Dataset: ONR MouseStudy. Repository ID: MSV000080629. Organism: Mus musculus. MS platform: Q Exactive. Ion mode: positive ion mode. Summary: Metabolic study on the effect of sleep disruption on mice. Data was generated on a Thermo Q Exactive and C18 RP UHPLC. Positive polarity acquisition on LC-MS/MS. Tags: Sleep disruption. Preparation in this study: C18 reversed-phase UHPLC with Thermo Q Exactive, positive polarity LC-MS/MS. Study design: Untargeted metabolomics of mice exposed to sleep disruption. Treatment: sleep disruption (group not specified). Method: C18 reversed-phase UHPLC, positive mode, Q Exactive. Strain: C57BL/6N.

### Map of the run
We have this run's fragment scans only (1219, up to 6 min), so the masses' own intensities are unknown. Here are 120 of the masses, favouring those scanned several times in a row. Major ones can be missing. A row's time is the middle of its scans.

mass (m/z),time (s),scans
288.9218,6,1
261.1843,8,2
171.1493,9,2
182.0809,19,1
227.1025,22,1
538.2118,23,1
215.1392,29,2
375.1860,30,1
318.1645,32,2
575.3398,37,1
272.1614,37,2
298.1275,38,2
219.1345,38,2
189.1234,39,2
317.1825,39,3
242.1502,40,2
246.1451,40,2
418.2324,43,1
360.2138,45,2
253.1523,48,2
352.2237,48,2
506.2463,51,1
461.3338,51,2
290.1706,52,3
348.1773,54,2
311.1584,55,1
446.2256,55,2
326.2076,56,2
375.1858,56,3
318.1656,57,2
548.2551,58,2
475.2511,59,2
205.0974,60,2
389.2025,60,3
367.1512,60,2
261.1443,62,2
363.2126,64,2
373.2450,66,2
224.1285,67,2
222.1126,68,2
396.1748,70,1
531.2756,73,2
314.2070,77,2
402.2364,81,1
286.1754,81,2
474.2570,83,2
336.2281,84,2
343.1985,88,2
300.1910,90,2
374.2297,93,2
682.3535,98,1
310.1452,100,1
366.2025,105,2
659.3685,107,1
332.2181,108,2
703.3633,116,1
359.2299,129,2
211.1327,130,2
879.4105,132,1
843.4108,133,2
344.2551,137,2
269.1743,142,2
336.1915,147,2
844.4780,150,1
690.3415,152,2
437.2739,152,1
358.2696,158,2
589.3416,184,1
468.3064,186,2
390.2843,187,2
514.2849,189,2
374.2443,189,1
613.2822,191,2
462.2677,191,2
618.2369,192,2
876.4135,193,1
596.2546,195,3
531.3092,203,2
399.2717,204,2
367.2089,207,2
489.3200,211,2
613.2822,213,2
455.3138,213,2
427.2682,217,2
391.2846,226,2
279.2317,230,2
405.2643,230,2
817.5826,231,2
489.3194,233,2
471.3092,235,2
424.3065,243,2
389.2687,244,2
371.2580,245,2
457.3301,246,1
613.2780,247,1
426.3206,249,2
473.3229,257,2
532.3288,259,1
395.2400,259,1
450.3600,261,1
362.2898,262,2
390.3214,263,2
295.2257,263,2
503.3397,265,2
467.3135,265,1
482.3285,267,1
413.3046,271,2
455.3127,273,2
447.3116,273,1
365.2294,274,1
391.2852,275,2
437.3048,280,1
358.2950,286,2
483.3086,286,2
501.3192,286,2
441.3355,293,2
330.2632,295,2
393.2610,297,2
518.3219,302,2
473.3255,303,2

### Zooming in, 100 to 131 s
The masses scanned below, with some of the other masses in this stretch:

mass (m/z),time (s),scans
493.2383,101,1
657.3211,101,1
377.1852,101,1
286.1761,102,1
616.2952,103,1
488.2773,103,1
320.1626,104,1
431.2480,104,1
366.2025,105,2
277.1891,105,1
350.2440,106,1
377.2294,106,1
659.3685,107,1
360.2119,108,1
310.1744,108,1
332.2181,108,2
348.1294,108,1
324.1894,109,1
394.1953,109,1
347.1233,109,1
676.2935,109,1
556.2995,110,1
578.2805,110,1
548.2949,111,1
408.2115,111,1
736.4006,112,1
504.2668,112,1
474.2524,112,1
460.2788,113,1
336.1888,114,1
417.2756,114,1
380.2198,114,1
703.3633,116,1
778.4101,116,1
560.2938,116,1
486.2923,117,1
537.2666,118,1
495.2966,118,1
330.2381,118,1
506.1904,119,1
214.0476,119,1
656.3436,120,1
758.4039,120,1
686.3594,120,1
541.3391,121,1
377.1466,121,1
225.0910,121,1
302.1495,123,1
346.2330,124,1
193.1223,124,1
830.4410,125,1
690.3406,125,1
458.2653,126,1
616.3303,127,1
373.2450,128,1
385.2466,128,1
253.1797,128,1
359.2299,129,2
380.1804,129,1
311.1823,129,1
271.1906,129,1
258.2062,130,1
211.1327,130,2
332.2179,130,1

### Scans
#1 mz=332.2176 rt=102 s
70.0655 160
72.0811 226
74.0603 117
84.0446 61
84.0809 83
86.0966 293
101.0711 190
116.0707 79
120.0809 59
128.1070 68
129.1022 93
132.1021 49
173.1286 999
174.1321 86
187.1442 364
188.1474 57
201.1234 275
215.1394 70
Ion C15H30N3O5+, likely [M+H]+ of C15H29N3O5; structure open.
Annotated peaks: 70.0655 = C4H8N+ | 72.0811 = C4H10N+ | 74.0603 = C3H8NO+ | 84.0446 = C4H6NO+ | 84.0809 = C5H10N+ | 86.0966 = C5H12N+ | 101.0711 = C4H9N2O+ | 116.0707 = C5H10NO2+ | 120.0809 = C8H10N+ | 128.1070 = C7H14NO+ | 129.1022 = C6H13N2O+ | 132.1021 = C6H14NO2+ | 173.1286 = C8H17N2O2+ | 187.1442 = C9H19N2O2+ | 201.1234 = C9H17N2O3+ | 215.1394 = C10H19N2O3+
Possible structures for C15H29N3O5 [M+H]+ (probability): Thr-Val-Leu, CC(C)CC(NC(=O)C(NC(=O)C(N)C(C)O)C(C)C)C(=O)O: 0.20 | Thr-Val-Ile, CCC(C)C(NC(=O)C(NC(=O)C(N)C(C)O)C(C)C)C(=O)O: 0.14 | something else: 0.66

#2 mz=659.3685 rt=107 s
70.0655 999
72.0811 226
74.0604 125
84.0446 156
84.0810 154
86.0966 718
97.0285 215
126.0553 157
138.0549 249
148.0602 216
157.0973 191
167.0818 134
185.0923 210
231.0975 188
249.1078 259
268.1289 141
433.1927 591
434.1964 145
Low-mass fragments fit 157.0973 C7H13N2O2+, 126.0553 C6H8NO2+, 86.0966 C5H12N+, 84.0810 C5H10N+, 84.0446 C4H6NO+, 74.0604 C3H8NO+, 72.0811 C4H10N+, 70.0655 C4H8N+. Commonly read as 86.0966 (leucine or isoleucine immonium), 84.0810 (lysine or pipecolate immonium), 84.0446 (glutamate or glutamine fragment), though other structures fit. No formula scored well. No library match.

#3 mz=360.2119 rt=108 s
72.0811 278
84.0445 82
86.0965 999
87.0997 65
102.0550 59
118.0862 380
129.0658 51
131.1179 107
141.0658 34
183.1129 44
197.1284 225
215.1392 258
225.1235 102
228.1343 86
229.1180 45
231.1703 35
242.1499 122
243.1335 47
Tentatively Glu-Ile-Val, CCC(C)C(NC(=O)C(N)CCC(=O)O)C(=O)NC(C(=O)O)C(C)C or a related isomer (C16H29N3O6, [M+H]+). Likely class: Polypeptides.
Annotated peaks: 72.0811 = C4H10N+ | 84.0445 = C4H6NO+ | 86.0965 = C5H12N+ | 102.0550 = C4H8NO2+ | 118.0862 = C5H12NO2+ | 129.0658 = C5H9N2O2+ | 131.1179 = C6H15N2O+ | 183.1129 = C9H15N2O2+ | 197.1284 = C10H17N2O2+ | 215.1392 = C10H19N2O3+ | 225.1235 = C11H17N2O3+ | 228.1343 = C10H18N3O3+ | 229.1180 = C10H17N2O4+ | 242.1499 = C11H20N3O3+ | 243.1335 = C11H19N2O4+
Possible structures for C16H29N3O6 [M+H]+ (probability): Glu-Ile-Val, CCC(C)C(NC(=O)C(N)CCC(=O)O)C(=O)NC(C(=O)O)C(C)C: 0.34 | Glu-Leu-Val, CC(C)CC(NC(=O)C(N)CCC(=O)O)C(=O)NC(C(=O)O)C(C)C: 0.09 | something else: 0.57

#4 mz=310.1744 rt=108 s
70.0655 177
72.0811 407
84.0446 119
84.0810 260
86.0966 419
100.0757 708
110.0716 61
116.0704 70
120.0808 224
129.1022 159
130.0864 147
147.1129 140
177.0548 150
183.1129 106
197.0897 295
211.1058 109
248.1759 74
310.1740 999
Tentative composition C13H25N3NaO4+.
Annotated peaks: 70.0655 = C4H8N+ | 72.0811 = C4H10N+ | 84.0446 = C4H6NO+ | 84.0810 = C5H10N+ | 86.0966 = C5H12N+ | 100.0757 = C5H10NO+ | 110.0716 = C5H8N3+ | 116.0704 = C5H10NO2+ | 120.0808 = C8H10N+ | 129.1022 = C6H13N2O+ | 130.0864 = C6H12NO2+ | 147.1129 = C6H15N2O2+ | 183.1129 = C9H15N2O2+ | 197.0897 = C7H14N2NaO3+ | 211.1058 = C8H16N2NaO3+ loss of C5H9NO | 310.1740 = C13H25N3NaO4+ (precursor)

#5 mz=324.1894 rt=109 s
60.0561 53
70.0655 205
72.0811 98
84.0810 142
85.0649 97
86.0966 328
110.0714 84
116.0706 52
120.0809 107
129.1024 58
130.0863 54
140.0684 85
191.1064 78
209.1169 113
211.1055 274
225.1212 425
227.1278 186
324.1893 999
Ion C14H27N3NaO4+, likely [M+Na]+ of C14H27N3O4; structure open.
Annotated peaks: 70.0655 = C4H8N+ | 72.0811 = C4H10N+ | 84.0810 = C5H10N+ | 85.0649 = C5H9O+ | 86.0966 = C5H12N+ | 110.0714 = C5H8N3+ | 116.0706 = C5H10NO2+ | 120.0809 = C8H10N+ | 129.1024 = C6H13N2O+ | 130.0863 = C6H12NO2+ | 140.0684 = C5H11NNaO2+ | 191.1064 = C12H15O2+ | 209.1169 = C12H17O3+ | 211.1055 = C8H16N2NaO3+ | 225.1212 = C9H18N2NaO3+ loss of C5H9NO | 227.1278 = C12H19O4+ loss of C2H8N3Na | 324.1893 = C14H27N3NaO4+ (precursor)

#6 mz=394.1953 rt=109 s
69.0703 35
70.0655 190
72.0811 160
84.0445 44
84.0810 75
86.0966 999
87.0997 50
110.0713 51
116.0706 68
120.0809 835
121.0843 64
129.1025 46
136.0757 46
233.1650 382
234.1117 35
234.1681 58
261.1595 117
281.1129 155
Tentatively Ile-Phe-Asp, CCC(C)C(N)C(=O)NC(Cc1ccccc1)C(=O)NC(CC(=O)O)C(=O)O or a related isomer (C19H27N3O6, [M+H]+). Likely class: Carboxylic acids and derivatives.
Annotated peaks: 70.0655 = C4H8N+ | 72.0811 = C4H10N+ | 84.0445 = C4H6NO+ | 84.0810 = C5H10N+ | 86.0966 = C5H12N+ | 110.0713 = C5H8N3+ | 116.0706 = C5H10NO2+ | 120.0809 = C8H10N+ | 129.1025 = C6H13N2O+ | 136.0757 = C8H10NO+ | 233.1650 = C14H21N2O+ | 261.1595 = C15H21N2O2+ | 281.1129 = C13H17N2O5+

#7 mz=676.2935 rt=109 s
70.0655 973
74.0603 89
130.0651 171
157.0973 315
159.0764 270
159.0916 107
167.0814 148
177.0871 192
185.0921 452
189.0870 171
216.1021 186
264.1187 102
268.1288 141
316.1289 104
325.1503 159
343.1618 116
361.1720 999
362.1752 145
Ion C30H42N7O11+, likely [M+H]+ of C30H41N7O11; structure open. Likely class: Polypeptides.
Annotated peaks: 70.0655 = C4H8N+ | 74.0603 = C3H8NO+ | 130.0651 = C9H8N+ | 157.0973 = C7H13N2O2+ | 159.0764 = C6H11N2O3+ | 159.0916 = C10H11N2+ | 167.0814 = C8H11N2O2+ | 177.0871 = C6H13N2O4+ | 185.0921 = C8H13N2O3+ | 189.0870 = C7H13N2O4+ | 216.1021 = C13H14NO2+ | 264.1187 = C9H18N3O6+ | 268.1288 = C12H18N3O4+

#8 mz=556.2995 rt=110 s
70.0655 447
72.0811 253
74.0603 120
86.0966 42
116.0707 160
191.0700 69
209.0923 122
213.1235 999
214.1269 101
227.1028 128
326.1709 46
Ion C25H42N5O9+, likely [M+H]+ of C25H41N5O9; structure open. Likely class: Polypeptides.
Annotated peaks: 70.0655 = C4H8N+ | 72.0811 = C4H10N+ | 74.0603 = C3H8NO+ | 86.0966 = C5H12N+ | 116.0707 = C5H10NO2+ | 191.0700 = C11H11O3+ | 209.0923 = C10H13N2O3+ | 213.1235 = C10H17N2O3+ | 227.1028 = C10H15N2O4+ | 326.1709 = C15H24N3O5+
Possible structures for C25H41N5O9 [M+H]+ (probability): CC(=O)NC(C(=O)NC(C(=O)NC(C(=O)N1CCCC1C(=O)N1CCCC1C(=O)O)C(C)C)C(C)O)C(C)O (in silico): 0.20 | something else: 0.80

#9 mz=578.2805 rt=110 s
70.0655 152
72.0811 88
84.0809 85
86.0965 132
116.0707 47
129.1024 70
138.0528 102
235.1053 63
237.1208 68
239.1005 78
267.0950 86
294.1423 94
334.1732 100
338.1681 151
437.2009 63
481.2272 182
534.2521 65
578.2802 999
Comes out with scan 8, and together they fit one molecule, C25H41N5O9, as [M+H]+ there and [M+Na]+ here. So this ion is probably C25H41N5NaO9+.
Annotated peaks: 70.0655 = C4H8N+ | 72.0811 = C4H10N+ | 84.0809 = C5H10N+ | 86.0965 = C5H12N+ | 116.0707 = C5H10NO2+ | 129.1024 = C6H13N2O+ | 138.0528 = C5H9NNaO2+ | 235.1053 = C10H16N2NaO3+ | 237.1208 = C10H18N2NaO3+ | 239.1005 = C9H16N2NaO4+ | 534.2521 = C23H37N5NaO8+ loss of C2H4O | 578.2802 = C25H41N5NaO9+ (precursor)

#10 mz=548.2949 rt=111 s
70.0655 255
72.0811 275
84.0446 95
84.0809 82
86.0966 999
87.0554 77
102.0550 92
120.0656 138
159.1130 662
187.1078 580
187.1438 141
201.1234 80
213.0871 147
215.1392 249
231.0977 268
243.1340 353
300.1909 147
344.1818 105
Ion C23H42N5O10+, likely [M+H]+ of C23H41N5O10; structure open. Likely class: Carboxylic acids and derivatives.
Annotated peaks: 70.0655 = C4H8N+ | 72.0811 = C4H10N+ | 84.0446 = C4H6NO+ | 84.0809 = C5H10N+ | 86.0966 = C5H12N+ | 87.0554 = C3H7N2O+ | 102.0550 = C4H8NO2+ | 120.0656 = C4H10NO3+ | 159.1130 = C7H15N2O2+ | 187.1078 = C8H15N2O3+ | 187.1438 = C9H19N2O2+ | 201.1234 = C9H17N2O3+ | 213.0871 = C9H13N2O4+ | 215.1392 = C10H19N2O3+ | 231.0977 = C9H15N2O5+ | 243.1340 = C11H19N2O4+ | 300.1909 = C14H26N3O4+ | 344.1818 = C15H26N3O6+
Possible structures for C23H41N5O10 [M+H]+ (probability): CC(C)CC(NC(=O)C(NC(=O)C(N)CO)C(C)C)C(=O)NC(CCC(=O)O)C(=O)NC(C(=O)O)C(C)O (in silico): 0.14 | something else: 0.86

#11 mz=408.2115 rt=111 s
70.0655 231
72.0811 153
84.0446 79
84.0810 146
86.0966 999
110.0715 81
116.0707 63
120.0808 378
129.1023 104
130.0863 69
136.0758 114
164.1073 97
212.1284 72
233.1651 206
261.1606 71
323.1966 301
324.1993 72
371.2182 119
Ion C20H30N3O6+, likely [M+H]+ of C20H29N3O6; structure open. Likely class: Polypeptides.
Annotated peaks: 70.0655 = C4H8N+ | 72.0811 = C4H10N+ | 84.0446 = C4H6NO+ | 84.0810 = C5H10N+ | 86.0966 = C5H12N+ | 110.0715 = C5H8N3+ | 116.0707 = C5H10NO2+ | 120.0808 = C8H10N+ | 129.1023 = C6H13N2O+ | 130.0863 = C6H12NO2+ | 136.0758 = C8H10NO+ | 164.1073 = C10H14NO+ | 212.1284 = C11H18NO3+ | 233.1651 = C14H21N2O+ | 261.1606 = C15H21N2O2+ | 323.1966 = C17H27N2O4+ loss of C3H3NO2
Possible structures for C20H29N3O6 [M+H]+ (probability): Ile-Phe-Glu, CCC(C)C(N)C(=O)NC(Cc1ccccc1)C(=O)NC(CCC(=O)O)C(=O)O: 0.17 | Leu-Phe-Glu, CC(C)CC(N)C(=O)NC(Cc1ccccc1)C(=O)NC(CCC(=O)O)C(=O)O: 0.12 | something else: 0.71

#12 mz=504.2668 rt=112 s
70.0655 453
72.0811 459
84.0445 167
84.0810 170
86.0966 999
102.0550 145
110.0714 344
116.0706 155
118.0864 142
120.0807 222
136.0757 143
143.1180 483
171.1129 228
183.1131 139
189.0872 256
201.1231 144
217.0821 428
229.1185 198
Tentative composition C21H38N5O9+.
Annotated peaks: 70.0655 = C4H8N+ | 72.0811 = C4H10N+ | 84.0445 = C4H6NO+ | 84.0810 = C5H10N+ | 86.0966 = C5H12N+ | 102.0550 = C4H8NO2+ | 110.0714 = C5H8N3+ | 116.0706 = C5H10NO2+ | 118.0864 = C5H12NO2+ | 120.0807 = C8H10N+ | 136.0757 = C8H10NO+ | 143.1180 = C7H15N2O+ | 171.1129 = C8H15N2O2+ | 183.1131 = C9H15N2O2+ | 189.0872 = C7H13N2O4+ | 201.1231 = C9H17N2O3+ | 217.0821 = C8H13N2O5+ | 229.1185 = C10H17N2O4+

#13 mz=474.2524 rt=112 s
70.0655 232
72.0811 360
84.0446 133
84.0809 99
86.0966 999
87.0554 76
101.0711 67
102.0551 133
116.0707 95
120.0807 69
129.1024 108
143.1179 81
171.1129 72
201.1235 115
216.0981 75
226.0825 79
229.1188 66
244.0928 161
Ion C20H36N5O8+, likely [M+H]+ of C20H35N5O8; structure open.
Annotated peaks: 70.0655 = C4H8N+ | 72.0811 = C4H10N+ | 84.0446 = C4H6NO+ | 84.0809 = C5H10N+ | 86.0966 = C5H12N+ | 87.0554 = C3H7N2O+ | 101.0711 = C4H9N2O+ | 102.0551 = C4H8NO2+ | 116.0707 = C5H10NO2+ | 120.0807 = C8H10N+ | 129.1024 = C6H13N2O+ | 143.1179 = C7H15N2O+ | 171.1129 = C8H15N2O2+ | 201.1235 = C9H17N2O3+ | 216.0981 = C8H14N3O4+ | 226.0825 = C9H12N3O4+ | 229.1188 = C10H17N2O4+ | 244.0928 = C9H14N3O5+

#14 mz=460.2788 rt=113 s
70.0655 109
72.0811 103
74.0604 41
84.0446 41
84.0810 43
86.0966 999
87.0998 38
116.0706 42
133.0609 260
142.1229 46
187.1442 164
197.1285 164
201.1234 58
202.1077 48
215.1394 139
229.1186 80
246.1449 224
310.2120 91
Ion C20H38N5O7+, likely [M+H]+ of C20H37N5O7; structure open.
Annotated peaks: 70.0655 = C4H8N+ | 72.0811 = C4H10N+ | 74.0604 = C3H8NO+ | 84.0446 = C4H6NO+ | 84.0810 = C5H10N+ | 86.0966 = C5H12N+ | 116.0706 = C5H10NO2+ | 133.0609 = C4H9N2O3+ | 142.1229 = C8H16NO+ | 187.1442 = C9H19N2O2+ | 197.1285 = C10H17N2O2+ | 201.1234 = C9H17N2O3+ | 215.1394 = C10H19N2O3+ | 229.1186 = C10H17N2O4+ | 246.1449 = C10H20N3O4+ | 310.2120 = C16H28N3O3+

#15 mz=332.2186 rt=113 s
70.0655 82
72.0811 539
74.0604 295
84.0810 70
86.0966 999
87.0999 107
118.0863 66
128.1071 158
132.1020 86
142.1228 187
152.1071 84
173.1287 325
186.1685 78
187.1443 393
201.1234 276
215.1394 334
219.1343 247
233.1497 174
Ion C15H30N3O5+, likely [M+H]+ of C15H29N3O5; structure open. Likely class: Polypeptides.
Annotated peaks: 70.0655 = C4H8N+ | 72.0811 = C4H10N+ | 74.0604 = C3H8NO+ | 84.0810 = C5H10N+ | 86.0966 = C5H12N+ | 118.0863 = C5H12NO2+ | 128.1071 = C7H14NO+ | 132.1020 = C6H14NO2+ | 142.1228 = C8H16NO+ | 152.1071 = C9H14NO+ | 173.1287 = C8H17N2O2+ | 187.1443 = C9H19N2O2+ | 201.1234 = C9H17N2O3+ | 215.1394 = C10H19N2O3+ | 219.1343 = C9H19N2O4+ | 233.1497 = C10H21N2O4+ loss of C5H9NO
Possible structures for C15H29N3O5 [M+H]+ (probability): Leu-Thr-Val, CC(C)CC(N)C(=O)NC(C(=O)NC(C(=O)O)C(C)C)C(C)O: 0.07 | Val-Thr-Leu, CC(C)CC(NC(=O)C(NC(=O)C(N)C(C)C)C(C)O)C(=O)O: 0.07 | something else: 0.86

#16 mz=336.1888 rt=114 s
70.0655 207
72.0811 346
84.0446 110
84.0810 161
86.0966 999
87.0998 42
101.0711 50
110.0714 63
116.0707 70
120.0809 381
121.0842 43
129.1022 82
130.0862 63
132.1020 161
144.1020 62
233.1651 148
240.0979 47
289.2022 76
Tentatively Gly-Leu-Phe, CC(C)CC(NC(=O)CN)C(=O)NC(Cc1ccccc1)C(=O)O or a related isomer (C17H25N3O4, [M+H]+).
Annotated peaks: 70.0655 = C4H8N+ | 72.0811 = C4H10N+ | 84.0446 = C4H6NO+ | 84.0810 = C5H10N+ | 86.0966 = C5H12N+ | 101.0711 = C4H9N2O+ | 110.0714 = C5H8N3+ | 116.0707 = C5H10NO2+ | 120.0809 = C8H10N+ | 129.1022 = C6H13N2O+ | 130.0862 = C6H12NO2+ | 132.1020 = C6H14NO2+ | 144.1020 = C7H14NO2+ | 233.1651 = C14H21N2O+ | 240.0979 = C10H14N3O4+ loss of C7H12
Possible structures for C17H25N3O4 [M+H]+ (probability): Gly-Leu-Phe, CC(C)CC(NC(=O)CN)C(=O)NC(Cc1ccccc1)C(=O)O: 0.11 | Leu-Gly-Phe, CC(C)CC(N)C(=O)NCC(=O)NC(Cc1ccccc1)C(=O)O: 0.05 | something else: 0.84

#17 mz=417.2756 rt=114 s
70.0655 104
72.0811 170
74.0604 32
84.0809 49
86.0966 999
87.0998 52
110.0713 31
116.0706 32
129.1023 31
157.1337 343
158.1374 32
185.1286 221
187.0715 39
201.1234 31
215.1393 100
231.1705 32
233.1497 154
Ranked ion formulas (unconfirmed): C24H37N2O4+, score 0.58. If right, neutral C24H36N2O4, [M+H]+. If C24H37N2O4+: assigned ions: 233.1497 C10H21N2O4+, 215.1393 C10H19N2O3+, 185.1286 C9H17N2O2+, 157.1337 C8H17N2O+, 86.0966 C5H12N+, 84.0809 C5H10N+, 72.0811 C4H10N+, 70.0655 C4H8N+. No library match.

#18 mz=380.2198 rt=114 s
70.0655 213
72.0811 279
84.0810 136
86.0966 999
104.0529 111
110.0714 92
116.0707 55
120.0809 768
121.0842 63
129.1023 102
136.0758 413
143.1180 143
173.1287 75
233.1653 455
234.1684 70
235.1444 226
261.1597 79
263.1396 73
Ion C19H30N3O5+, likely [M+H]+ of C19H29N3O5; structure open.
Annotated peaks: 70.0655 = C4H8N+ | 72.0811 = C4H10N+ | 84.0810 = C5H10N+ | 86.0966 = C5H12N+ | 110.0714 = C5H8N3+ | 116.0707 = C5H10NO2+ | 120.0809 = C8H10N+ | 129.1023 = C6H13N2O+ | 136.0758 = C8H10NO+ | 143.1180 = C7H15N2O+ | 173.1287 = C8H17N2O2+ | 233.1653 = C14H21N2O+ | 235.1444 = C13H19N2O2+ | 261.1597 = C15H21N2O2+ | 263.1396 = C14H19N2O3+
Possible structures for C19H29N3O5 [M+H]+ (probability): Ile-Phe-Thr, CCC(C)C(N)C(=O)NC(Cc1ccccc1)C(=O)NC(C(=O)O)C(C)O: 0.11 | Leu-Phe-Thr, CC(C)CC(N)C(=O)NC(Cc1ccccc1)C(=O)NC(C(=O)O)C(C)O: 0.10 | something else: 0.79

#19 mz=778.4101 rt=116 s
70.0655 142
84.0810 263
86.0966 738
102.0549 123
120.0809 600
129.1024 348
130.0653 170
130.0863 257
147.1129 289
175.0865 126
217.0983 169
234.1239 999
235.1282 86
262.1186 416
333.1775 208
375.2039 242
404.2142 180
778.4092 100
Ion C35H56N9O11+, likely [M+H]+ of C35H55N9O11; structure open.
Annotated peaks: 70.0655 = C4H8N+ | 84.0810 = C5H10N+ | 86.0966 = C5H12N+ | 102.0549 = C4H8NO2+ | 120.0809 = C8H10N+ | 129.1024 = C6H13N2O+ | 130.0653 = C9H8N+ | 130.0863 = C6H12NO2+ | 147.1129 = C6H15N2O2+ | 175.0865 = C10H11N2O+ | 217.0983 = C12H13N2O2+ | 234.1239 = C12H16N3O2+ | 262.1186 = C13H16N3O3+ | 778.4092 = C35H56N9O11+ (precursor)

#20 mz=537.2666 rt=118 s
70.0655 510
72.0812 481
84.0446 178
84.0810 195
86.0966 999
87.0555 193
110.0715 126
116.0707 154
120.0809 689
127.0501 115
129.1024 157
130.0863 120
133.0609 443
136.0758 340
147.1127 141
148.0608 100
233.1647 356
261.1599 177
Low-mass fragments fit 147.1127 C6H15N2O2+, 136.0758 C8H10NO+, 129.1024 C6H13N2O+, 127.0501 C5H7N2O2+, 120.0809 C8H10N+, 116.0707 C5H10NO2+, 87.0555 C3H7N2O+, 86.0966 C5H12N+, 84.0810 C5H10N+, 84.0446 C4H6NO+, 72.0812 C4H10N+, 70.0655 C4H8N+. Commonly read as 136.0758 (tyrosine immonium), 120.0809 (phenylalanine immonium), 86.0966 (leucine or isoleucine immonium), though other structures fit. Ranked ion formulas (unconfirmed): C23H41N2O12+, score 0.11. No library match.

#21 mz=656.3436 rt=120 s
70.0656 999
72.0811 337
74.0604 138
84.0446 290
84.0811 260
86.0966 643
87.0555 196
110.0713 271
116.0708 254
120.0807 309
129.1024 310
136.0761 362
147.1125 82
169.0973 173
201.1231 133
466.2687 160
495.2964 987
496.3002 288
Low-mass fragments fit 147.1125 C6H15N2O2+, 136.0761 C8H10NO+, 129.1024 C6H13N2O+, 120.0807 C8H10N+, 116.0708 C5H10NO2+, 87.0555 C3H7N2O+, 86.0966 C5H12N+, 84.0811 C5H10N+, 84.0446 C4H6NO+, 74.0604 C3H8NO+, 72.0811 C4H10N+, 70.0656 C4H8N+. Commonly read as 136.0761 (tyrosine immonium), 120.0807 (phenylalanine immonium), 86.0966 (leucine or isoleucine immonium), though other structures fit. No formula scored well. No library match.

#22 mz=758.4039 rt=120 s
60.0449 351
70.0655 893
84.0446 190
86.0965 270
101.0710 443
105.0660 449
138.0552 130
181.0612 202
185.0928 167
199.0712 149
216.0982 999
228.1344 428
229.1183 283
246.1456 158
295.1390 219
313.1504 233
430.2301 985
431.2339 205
Low-mass fragments fit 138.0552 C7H8NO2+, 105.0660 C3H9N2O2+, 101.0710 C4H9N2O+, 86.0965 C5H12N+, 84.0446 C4H6NO+, 70.0655 C4H8N+, 60.0449 C2H6NO+. Commonly read as 86.0965 (leucine or isoleucine immonium), 84.0446 (glutamate or glutamine fragment), 70.0655 (proline immonium), though other structures fit. No formula scored well. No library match.

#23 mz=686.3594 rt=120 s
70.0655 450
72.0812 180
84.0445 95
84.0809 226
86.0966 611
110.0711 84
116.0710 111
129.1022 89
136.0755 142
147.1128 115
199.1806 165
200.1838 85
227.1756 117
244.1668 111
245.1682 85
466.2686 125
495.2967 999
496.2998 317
Low-mass fragments fit 147.1128 C6H15N2O2+, 116.0710 C5H10NO2+, 110.0711 C5H8N3+, 86.0966 C5H12N+, 84.0809 C5H10N+, 84.0445 C4H6NO+, 72.0812 C4H10N+, 70.0655 C4H8N+. Commonly read as 86.0966 (leucine or isoleucine immonium), 84.0809 (lysine or pipecolate immonium), 70.0655 (proline immonium), though other structures fit. No formula scored well. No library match.

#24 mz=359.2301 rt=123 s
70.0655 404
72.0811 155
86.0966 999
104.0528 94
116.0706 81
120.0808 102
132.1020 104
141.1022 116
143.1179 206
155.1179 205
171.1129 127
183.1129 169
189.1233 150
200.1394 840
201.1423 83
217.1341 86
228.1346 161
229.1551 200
Tentatively Asn-Leu-Ile, CCC(C)C(NC(=O)C(CC(C)C)NC(=O)C(N)CC(N)=O)C(=O)O or a related isomer (C16H30N4O5, [M+H]+). Likely class: Polypeptides.
Annotated peaks: 70.0655 = C4H8N+ | 72.0811 = C4H10N+ | 86.0966 = C5H12N+ | 116.0706 = C5H10NO2+ | 120.0808 = C8H10N+ | 132.1020 = C6H14NO2+ | 141.1022 = C7H13N2O+ | 143.1179 = C7H15N2O+ | 155.1179 = C8H15N2O+ | 171.1129 = C8H15N2O2+ | 183.1129 = C9H15N2O2+ | 189.1233 = C8H17N2O3+ | 200.1394 = C9H18N3O2+ | 217.1341 = C13H17N2O+ | 228.1346 = C10H18N3O3+ | 229.1551 = C11H21N2O3+

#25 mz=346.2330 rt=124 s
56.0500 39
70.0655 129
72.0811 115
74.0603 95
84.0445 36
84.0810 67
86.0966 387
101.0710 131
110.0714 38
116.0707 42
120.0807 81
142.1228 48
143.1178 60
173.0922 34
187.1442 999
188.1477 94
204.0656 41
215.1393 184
Ion C16H32N3O5+, likely [M+H]+ of C16H31N3O5; structure open. Likely class: Polypeptides.
Annotated peaks: 70.0655 = C4H8N+ | 72.0811 = C4H10N+ | 74.0603 = C3H8NO+ | 84.0810 = C5H10N+ | 86.0966 = C5H12N+ | 101.0710 = C4H9N2O+ | 116.0707 = C5H10NO2+ | 120.0807 = C8H10N+ | 142.1228 = C8H16NO+ | 143.1178 = C7H15N2O+ | 187.1442 = C9H19N2O2+ | 215.1393 = C10H19N2O3+
Possible structures for C16H31N3O5 [M+H]+ (probability): Thr-Ile-Ile, CCC(C)C(NC(=O)C(NC(=O)C(N)C(C)O)C(C)CC)C(=O)O: 0.13 | Thr-Ile-Leu, CCC(C)C(NC(=O)C(N)C(C)O)C(=O)NC(CC(C)C)C(=O)O: 0.07 | Thr-Leu-Ile, CCC(C)C(NC(=O)C(CC(C)C)NC(=O)C(N)C(C)O)C(=O)O: 0.05 | something else: 0.75

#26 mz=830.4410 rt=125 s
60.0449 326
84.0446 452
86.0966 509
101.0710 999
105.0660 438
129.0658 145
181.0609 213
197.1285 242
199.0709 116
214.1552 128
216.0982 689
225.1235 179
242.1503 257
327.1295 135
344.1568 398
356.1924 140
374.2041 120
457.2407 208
Ion C34H60N11O13+, likely [M+H]+ of C34H59N11O13; structure open.
Annotated peaks: 60.0449 = C2H6NO+ | 84.0446 = C4H6NO+ | 86.0966 = C5H12N+ | 101.0710 = C4H9N2O+ | 105.0660 = C3H9N2O2+ | 129.0658 = C5H9N2O2+ | 181.0609 = C8H9N2O3+ | 197.1285 = C10H17N2O2+ | 199.0709 = C8H11N2O4+ | 214.1552 = C10H20N3O2+ | 225.1235 = C11H17N2O3+ | 242.1503 = C11H20N3O3+

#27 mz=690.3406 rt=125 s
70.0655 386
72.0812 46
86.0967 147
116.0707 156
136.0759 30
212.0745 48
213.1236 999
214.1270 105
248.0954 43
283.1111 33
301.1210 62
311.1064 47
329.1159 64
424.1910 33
Ion C30H52N5O11S+, likely [M+H]+ of C30H51N5O11S; structure open.
Annotated peaks: 70.0655 = C4H8N+ | 72.0812 = C4H10N+ | 86.0967 = C5H12N+ | 116.0707 = C5H10NO2+ | 212.0745 = C10H14NO2S+ | 213.1236 = C10H17N2O3+
Possible structures for C30H51N5O11S [M+H]+ (probability): CSCCC(NCC(=O)C(O)C(O)C(O)CO)C(=O)NC(C)C(=O)NC(CC(C)C)C(=O)N1CCCC1C(=O)N1CCCC1C(=O)O (in silico): 0.20 | something else: 0.80

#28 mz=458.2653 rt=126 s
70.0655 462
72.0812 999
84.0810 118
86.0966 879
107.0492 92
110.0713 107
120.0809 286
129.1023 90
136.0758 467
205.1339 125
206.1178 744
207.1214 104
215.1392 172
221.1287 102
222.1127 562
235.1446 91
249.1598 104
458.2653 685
Ion C25H36N3O5+, likely [M+H]+ of C25H35N3O5; structure open. Likely class: Phenols. A better scan would help confirm this.
Annotated peaks: 70.0655 = C4H8N+ | 72.0812 = C4H10N+ | 84.0810 = C5H10N+ | 86.0966 = C5H12N+ | 107.0492 = C7H7O+ | 110.0713 = C5H8N3+ | 120.0809 = C8H10N+ | 129.1023 = C6H13N2O+ | 136.0758 = C8H10NO+ | 205.1339 = C12H17N2O+ | 206.1178 = C12H16NO2+ | 215.1392 = C10H19N2O3+ | 221.1287 = C12H17N2O2+ | 222.1127 = C12H16NO3+ | 235.1446 = C13H19N2O2+ | 249.1598 = C14H21N2O2+ | 458.2653 = C25H36N3O5+ (precursor)

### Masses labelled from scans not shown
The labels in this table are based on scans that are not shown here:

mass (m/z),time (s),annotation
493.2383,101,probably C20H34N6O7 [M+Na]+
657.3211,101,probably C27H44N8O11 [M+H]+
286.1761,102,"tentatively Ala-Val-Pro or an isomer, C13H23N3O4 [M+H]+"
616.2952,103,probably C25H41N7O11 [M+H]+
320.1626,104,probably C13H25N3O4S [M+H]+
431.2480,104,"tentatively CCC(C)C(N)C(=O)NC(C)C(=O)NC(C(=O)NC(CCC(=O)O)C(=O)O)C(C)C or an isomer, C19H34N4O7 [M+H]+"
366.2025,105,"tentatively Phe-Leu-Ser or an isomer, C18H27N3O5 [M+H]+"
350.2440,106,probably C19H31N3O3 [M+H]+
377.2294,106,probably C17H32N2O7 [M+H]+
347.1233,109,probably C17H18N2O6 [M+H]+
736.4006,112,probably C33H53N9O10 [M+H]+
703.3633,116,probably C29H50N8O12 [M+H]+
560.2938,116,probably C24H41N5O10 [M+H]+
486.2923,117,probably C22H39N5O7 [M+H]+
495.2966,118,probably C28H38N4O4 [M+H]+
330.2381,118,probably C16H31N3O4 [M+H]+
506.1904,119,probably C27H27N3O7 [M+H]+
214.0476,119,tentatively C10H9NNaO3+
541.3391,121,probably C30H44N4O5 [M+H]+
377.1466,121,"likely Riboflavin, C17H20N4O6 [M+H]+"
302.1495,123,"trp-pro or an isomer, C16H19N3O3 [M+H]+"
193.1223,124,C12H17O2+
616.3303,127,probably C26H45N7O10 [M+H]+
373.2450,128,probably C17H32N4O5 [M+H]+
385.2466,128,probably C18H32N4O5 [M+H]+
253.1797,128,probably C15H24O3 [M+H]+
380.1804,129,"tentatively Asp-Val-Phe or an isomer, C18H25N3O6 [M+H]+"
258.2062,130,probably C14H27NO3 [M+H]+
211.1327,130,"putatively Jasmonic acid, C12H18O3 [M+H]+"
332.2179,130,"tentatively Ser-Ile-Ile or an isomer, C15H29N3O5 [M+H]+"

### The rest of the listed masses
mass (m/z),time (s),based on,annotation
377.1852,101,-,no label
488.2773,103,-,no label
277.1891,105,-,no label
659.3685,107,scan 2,no label
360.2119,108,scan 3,"tentatively Glu-Ile-Val or an isomer, C16H29N3O6 [M+H]+"
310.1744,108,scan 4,tentatively C13H25N3NaO4+
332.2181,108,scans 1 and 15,probably C15H29N3O5 [M+H]+
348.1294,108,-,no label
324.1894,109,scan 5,probably C14H27N3O4 [M+Na]+
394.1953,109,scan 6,"tentatively Ile-Phe-Asp or an isomer, C19H27N3O6 [M+H]+"
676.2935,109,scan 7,probably C30H41N7O11 [M+H]+
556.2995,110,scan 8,probably C25H41N5O9 [M+H]+
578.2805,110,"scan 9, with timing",probably [M+Na]+ of the molecule that gives 556.2995 (C25H41N5O9)
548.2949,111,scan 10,probably C23H41N5O10 [M+H]+
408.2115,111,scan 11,probably C20H29N3O6 [M+H]+
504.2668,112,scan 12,tentatively C21H38N5O9+
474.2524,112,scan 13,probably C20H35N5O8 [M+H]+
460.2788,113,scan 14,probably C20H37N5O7 [M+H]+
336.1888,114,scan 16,"tentatively Gly-Leu-Phe or an isomer, C17H25N3O4 [M+H]+"
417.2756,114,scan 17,no label
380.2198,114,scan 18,probably C19H29N3O5 [M+H]+
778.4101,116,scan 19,probably C35H55N9O11 [M+H]+
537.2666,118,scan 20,no label
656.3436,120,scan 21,no label
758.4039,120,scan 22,no label
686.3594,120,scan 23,no label
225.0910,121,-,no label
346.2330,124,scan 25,probably C16H31N3O5 [M+H]+
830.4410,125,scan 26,probably C34H59N11O13 [M+H]+
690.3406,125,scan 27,probably C30H51N5O11S [M+H]+
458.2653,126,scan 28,probably C25H35N3O5 [M+H]+
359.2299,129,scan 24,"tentatively Asn-Leu-Ile or an isomer, C16H30N4O5 [M+H]+"
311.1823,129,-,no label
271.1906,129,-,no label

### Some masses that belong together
- At 110 s, 2 masses probably come from one molecule, C25H41N5O9: 556.2995 [M+H]+ and 578.2805 [M+Na]+.